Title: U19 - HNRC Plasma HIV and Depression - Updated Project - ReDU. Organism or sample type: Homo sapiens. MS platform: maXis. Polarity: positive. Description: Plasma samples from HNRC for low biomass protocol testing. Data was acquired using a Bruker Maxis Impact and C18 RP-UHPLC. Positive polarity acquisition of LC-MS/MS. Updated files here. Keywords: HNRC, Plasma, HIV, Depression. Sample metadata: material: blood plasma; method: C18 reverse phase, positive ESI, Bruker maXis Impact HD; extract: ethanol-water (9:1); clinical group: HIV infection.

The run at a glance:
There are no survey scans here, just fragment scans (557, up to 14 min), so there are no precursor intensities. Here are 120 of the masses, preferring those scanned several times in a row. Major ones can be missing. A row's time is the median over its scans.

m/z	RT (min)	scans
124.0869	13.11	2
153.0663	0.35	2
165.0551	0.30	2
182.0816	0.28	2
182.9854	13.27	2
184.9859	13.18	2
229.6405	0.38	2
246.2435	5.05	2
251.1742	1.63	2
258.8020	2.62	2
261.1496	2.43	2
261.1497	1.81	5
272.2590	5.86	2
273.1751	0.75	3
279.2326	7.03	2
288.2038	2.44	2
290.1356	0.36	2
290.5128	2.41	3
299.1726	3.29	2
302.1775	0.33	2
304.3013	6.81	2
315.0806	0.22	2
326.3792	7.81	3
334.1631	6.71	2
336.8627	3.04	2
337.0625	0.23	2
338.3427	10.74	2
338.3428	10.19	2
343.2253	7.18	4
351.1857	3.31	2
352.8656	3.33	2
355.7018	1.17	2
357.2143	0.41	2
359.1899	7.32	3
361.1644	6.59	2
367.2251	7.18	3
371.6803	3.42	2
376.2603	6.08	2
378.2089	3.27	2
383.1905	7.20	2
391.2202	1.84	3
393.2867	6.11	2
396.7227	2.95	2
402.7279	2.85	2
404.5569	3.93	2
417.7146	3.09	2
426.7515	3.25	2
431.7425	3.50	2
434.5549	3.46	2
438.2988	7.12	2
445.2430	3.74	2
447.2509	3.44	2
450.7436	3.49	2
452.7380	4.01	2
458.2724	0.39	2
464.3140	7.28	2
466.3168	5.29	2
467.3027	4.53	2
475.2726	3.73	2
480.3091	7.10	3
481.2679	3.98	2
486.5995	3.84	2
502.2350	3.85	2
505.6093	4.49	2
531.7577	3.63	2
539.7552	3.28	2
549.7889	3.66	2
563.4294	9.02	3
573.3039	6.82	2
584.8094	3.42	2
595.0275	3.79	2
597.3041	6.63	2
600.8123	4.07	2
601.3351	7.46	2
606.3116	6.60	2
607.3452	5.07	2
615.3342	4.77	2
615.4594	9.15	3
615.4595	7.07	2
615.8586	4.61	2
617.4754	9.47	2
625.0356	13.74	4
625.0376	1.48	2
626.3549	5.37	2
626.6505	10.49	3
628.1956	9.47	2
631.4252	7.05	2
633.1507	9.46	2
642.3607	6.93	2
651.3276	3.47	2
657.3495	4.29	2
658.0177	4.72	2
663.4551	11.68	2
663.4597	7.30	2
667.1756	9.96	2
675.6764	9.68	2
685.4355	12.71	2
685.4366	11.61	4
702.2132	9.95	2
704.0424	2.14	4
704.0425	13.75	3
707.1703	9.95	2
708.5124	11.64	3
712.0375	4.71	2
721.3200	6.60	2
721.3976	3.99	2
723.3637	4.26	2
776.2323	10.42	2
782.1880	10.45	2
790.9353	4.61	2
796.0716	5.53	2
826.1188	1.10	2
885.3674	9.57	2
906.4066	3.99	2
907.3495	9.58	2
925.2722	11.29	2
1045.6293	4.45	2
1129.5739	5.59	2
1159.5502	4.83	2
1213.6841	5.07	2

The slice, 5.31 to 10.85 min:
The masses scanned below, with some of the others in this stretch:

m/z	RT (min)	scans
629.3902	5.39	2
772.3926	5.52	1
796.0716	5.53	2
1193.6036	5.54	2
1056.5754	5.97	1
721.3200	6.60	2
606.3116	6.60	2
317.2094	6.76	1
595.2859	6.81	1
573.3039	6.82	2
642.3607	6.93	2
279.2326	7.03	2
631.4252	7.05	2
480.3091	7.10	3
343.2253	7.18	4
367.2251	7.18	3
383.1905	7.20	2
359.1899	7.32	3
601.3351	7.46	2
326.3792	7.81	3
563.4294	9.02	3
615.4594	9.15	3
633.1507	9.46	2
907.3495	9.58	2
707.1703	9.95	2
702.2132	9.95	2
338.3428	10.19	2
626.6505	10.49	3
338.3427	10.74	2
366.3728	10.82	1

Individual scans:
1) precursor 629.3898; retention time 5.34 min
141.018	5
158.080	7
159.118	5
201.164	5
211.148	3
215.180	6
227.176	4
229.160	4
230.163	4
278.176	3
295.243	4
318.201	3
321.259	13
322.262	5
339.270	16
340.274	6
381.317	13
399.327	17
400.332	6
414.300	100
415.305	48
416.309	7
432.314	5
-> Ion formula probably C33H57O11+. A better scan would help confirm this.

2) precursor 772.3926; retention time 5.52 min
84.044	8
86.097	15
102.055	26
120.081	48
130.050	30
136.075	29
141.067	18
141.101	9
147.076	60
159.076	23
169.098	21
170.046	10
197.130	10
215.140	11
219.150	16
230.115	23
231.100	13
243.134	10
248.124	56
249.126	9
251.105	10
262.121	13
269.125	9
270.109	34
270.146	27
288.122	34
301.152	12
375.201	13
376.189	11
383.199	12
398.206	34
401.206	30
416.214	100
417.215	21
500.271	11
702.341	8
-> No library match. No formula scored well. Fragments with one fitting formula: 159.076 C6H11N2O3+, 147.076 C5H11N2O3+, 130.050 C5H8NO3+, 120.081 C8H10N+, 102.055 C4H8NO2+, 86.097 C5H12N+, 84.044 C4H6NO+.

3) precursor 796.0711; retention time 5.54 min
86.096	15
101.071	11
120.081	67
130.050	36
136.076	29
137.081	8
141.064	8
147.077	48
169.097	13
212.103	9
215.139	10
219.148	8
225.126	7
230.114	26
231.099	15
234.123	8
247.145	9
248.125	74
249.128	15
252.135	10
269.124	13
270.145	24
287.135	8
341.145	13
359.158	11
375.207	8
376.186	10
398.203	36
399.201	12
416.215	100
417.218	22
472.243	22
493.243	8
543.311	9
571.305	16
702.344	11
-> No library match. No formula scored well. Fragments with one fitting formula: 136.076 C8H10NO+, 130.050 C5H8NO3+, 120.081 C8H10N+, 101.071 C4H9N2O+, 86.096 C5H12N+.

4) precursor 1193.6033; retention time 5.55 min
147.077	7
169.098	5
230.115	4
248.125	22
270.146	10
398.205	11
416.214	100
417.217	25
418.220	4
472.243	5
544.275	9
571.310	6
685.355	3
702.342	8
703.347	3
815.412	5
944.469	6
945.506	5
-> Tentatively the lipid LPI 18:2 (C27H49O12P, [2M+H]+). This ion alone may not settle the call.
Peak formulas, by exact mass:
416.214 = C31H28O+•

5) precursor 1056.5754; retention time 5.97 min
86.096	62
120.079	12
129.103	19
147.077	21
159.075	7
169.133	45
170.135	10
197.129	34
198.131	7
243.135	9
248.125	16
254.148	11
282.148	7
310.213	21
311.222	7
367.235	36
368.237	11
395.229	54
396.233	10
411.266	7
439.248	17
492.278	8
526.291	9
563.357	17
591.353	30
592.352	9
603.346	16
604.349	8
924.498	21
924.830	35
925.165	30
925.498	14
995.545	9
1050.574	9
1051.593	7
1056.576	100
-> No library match. No formula scored well. Fragments with one fitting formula: 129.103 C6H13N2O+, 86.096 C5H12N+.

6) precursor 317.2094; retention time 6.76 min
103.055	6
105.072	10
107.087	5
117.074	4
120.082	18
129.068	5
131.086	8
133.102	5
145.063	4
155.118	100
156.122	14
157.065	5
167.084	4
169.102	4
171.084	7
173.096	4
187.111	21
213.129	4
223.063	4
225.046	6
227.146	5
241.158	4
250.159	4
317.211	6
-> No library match. No formula scored well. Fragments with one fitting formula: 155.118 C8H15N2O+, 131.086 C10H11+, 103.055 C8H7+.

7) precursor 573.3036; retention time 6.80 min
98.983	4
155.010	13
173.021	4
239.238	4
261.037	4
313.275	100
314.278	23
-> Probably LPI 16:0, C25H49O12P, as [M+H]+.
Peak formulas, by exact mass:
98.983 = H4O4P+
155.010 = C3H8O5P+
313.275 = C19H37O3+

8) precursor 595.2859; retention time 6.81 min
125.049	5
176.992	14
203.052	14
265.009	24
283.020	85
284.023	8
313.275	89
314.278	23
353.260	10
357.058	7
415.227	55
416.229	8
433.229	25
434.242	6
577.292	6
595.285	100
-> Elutes with scan 7, and the two masses fit one molecule, C25H49O12P, as [M+H]+ there and [M+Na]+ here. Probably LPI 16:0, C25H49O12P, as [M+Na]+.
Peak formulas, by exact mass:
176.992 = C3H7NaO5P+
203.052 = C6H12NaO6+
265.009 = C6H11NaO8P+
313.275 = C19H37O3+
357.058 = C11H18O11P+
595.285 = precursor

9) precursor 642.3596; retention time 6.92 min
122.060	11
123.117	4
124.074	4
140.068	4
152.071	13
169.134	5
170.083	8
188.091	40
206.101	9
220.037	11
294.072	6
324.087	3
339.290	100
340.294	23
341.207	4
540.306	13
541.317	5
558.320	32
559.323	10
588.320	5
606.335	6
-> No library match. No formula scored well. Fragments with one fitting formula: 169.134 C9H17N2O+, 152.071 C8H10NO2+, 122.060 C7H8NO+.

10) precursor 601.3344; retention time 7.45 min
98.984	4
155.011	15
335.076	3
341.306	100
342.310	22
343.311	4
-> Probably LPI 18:0, C27H53O12P, as [M+H]+.
Peak formulas, by exact mass:
98.984 = H4O4P+
155.011 = C3H8O5P+
341.306 = C21H41O3+

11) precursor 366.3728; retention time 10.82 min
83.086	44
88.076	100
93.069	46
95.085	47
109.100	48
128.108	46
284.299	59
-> Ion formula probably C24H48NO+.
Peak formulas, by exact mass:
83.086 = C6H11+
88.076 = C4H10NO+
93.069 = C7H9+
95.085 = C7H11+

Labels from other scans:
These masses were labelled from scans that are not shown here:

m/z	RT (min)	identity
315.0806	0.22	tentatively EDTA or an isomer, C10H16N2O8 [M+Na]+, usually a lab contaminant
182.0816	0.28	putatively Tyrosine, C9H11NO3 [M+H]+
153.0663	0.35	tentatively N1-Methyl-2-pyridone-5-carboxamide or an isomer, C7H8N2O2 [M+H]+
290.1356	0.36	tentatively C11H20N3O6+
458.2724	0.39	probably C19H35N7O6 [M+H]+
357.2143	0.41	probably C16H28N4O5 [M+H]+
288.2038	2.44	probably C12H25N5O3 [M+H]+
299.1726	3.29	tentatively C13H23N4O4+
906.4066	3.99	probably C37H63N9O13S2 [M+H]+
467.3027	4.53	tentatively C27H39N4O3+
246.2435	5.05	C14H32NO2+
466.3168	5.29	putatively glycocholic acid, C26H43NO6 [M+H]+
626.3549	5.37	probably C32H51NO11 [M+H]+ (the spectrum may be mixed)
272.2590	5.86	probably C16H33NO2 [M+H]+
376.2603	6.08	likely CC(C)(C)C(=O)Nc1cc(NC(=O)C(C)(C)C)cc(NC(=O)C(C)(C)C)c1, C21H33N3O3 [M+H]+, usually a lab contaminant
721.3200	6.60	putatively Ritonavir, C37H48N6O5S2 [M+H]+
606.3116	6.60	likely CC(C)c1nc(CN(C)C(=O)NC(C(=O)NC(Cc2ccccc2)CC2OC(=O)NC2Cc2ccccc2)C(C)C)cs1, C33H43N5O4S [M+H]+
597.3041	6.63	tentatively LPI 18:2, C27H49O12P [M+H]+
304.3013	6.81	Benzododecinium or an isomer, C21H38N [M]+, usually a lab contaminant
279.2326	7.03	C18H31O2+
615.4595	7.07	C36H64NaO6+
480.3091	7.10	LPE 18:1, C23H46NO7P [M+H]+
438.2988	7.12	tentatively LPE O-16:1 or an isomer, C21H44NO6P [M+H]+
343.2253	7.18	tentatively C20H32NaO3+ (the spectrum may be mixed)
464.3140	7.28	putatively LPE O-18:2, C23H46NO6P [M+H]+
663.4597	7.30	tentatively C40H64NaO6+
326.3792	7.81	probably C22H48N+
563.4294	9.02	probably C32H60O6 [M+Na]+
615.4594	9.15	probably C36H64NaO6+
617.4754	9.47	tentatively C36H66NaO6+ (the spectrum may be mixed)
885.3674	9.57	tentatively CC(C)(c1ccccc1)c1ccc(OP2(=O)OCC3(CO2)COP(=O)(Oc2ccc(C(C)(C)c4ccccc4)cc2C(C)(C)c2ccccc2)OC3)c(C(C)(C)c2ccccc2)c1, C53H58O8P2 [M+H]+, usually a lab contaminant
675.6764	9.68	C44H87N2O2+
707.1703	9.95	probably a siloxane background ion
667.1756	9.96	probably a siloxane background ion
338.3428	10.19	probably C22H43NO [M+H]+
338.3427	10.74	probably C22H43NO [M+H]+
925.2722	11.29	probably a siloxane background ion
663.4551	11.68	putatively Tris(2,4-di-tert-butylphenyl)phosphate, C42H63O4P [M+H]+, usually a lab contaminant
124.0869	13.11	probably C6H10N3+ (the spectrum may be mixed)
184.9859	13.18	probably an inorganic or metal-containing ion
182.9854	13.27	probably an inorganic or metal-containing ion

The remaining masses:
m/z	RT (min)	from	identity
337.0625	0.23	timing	probably [M+2Na-H]+ of the molecule that gives 315.0806 (tentatively EDTA or an isomer), usually a lab contaminant
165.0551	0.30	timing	probably [M+H-NH3]+ of the molecule that gives 182.0816 (putatively Tyrosine)
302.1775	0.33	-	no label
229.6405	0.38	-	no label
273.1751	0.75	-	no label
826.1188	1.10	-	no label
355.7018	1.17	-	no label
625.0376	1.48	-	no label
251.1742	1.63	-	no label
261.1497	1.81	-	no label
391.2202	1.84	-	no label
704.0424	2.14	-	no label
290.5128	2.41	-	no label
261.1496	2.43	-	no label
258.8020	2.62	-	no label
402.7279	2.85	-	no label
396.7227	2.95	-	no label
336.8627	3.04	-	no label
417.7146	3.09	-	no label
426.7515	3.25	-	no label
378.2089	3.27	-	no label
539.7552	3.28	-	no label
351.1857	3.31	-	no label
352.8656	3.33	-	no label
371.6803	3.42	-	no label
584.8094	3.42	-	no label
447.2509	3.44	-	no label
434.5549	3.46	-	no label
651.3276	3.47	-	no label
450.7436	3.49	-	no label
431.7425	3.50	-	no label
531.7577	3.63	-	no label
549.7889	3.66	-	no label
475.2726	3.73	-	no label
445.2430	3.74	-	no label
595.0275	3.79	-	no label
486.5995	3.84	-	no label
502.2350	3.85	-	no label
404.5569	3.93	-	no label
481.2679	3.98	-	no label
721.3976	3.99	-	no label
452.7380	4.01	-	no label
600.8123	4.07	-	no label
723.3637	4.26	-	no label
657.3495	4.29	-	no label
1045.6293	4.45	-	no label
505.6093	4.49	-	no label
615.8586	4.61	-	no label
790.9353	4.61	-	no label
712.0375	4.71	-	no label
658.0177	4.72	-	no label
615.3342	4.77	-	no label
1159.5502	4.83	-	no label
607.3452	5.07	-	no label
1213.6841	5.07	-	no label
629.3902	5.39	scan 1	tentatively C33H57O11+
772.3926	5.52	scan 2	no label
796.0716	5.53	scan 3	no label
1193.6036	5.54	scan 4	tentatively LPI 18:2, C27H49O12P [2M+H]+
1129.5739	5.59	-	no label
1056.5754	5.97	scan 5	no label
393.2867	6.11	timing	probably [M+NH4]+ of the molecule that gives 376.2603 (C21H33N3O3), usually a lab contaminant
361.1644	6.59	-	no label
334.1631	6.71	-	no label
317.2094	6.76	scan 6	no label
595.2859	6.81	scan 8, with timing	probably [M+Na]+ of the molecule that gives 573.3039 (likely LPI 16:0)
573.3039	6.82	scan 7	likely LPI 16:0, C25H49O12P [M+H]+
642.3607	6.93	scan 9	no label
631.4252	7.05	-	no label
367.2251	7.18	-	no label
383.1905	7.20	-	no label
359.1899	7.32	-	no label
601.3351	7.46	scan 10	likely LPI 18:0, C27H53O12P [M+H]+
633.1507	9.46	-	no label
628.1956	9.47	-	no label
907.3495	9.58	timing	probably [M+Na]+ of the molecule that gives 885.3674 (C53H58O8P2), usually a lab contaminant
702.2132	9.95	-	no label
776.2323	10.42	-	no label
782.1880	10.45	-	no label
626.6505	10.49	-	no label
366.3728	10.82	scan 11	tentatively C24H48NO+
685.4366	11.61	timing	probably [M+Na]+ of the molecule that gives 663.4551 (putatively Tris(2,4-di-tert-butylphenyl)phosphate), usually a lab contaminant
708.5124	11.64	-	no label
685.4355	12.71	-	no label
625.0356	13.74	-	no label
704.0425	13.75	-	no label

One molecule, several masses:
- At 0.22 min, 2 masses probably come from one molecule, tentatively EDTA or an isomer (C10H16N2O8), usually a lab contaminant: 315.0806 [M+Na]+ and 337.0625 [M+2Na-H]+.
- At 0.28 min, 2 masses probably come from one molecule, putatively Tyrosine (C9H11NO3): 182.0816 [M+H]+ and 165.0551 [M+H-NH3]+.
- At 6.08 min, 2 masses probably come from one molecule, likely CC(C)(C)C(=O)Nc1cc(NC(=O)C(C)(C)C)cc(NC(=O)C(C)(C)C)c1 (C21H33N3O3), usually a lab contaminant: 376.2603 [M+H]+ and 393.2867 [M+NH4]+.
- At 6.82 min, 2 masses probably come from one molecule, likely LPI 16:0 (C25H49O12P): 573.3039 [M+H]+ and 595.2859 [M+Na]+.
- At 9.57 min, 2 masses probably come from one molecule, tentatively CC(C)(c1ccccc1)c1ccc(OP2(=O)OCC3(CO2)COP(=O)(Oc2ccc(C(C)(C)c4ccccc4)cc2C(C)(C)c2ccccc2)OC3)c(C(C)(C)c2ccccc2)c1 (C53H58O8P2), usually a lab contaminant: 885.3674 [M+H]+ and 907.3495 [M+Na]+.
- At 11.68 min, 2 masses probably come from one molecule, putatively Tris(2,4-di-tert-butylphenyl)phosphate (C42H63O4P), usually a lab contaminant: 663.4551 [M+H]+ and 685.4366 [M+Na]+.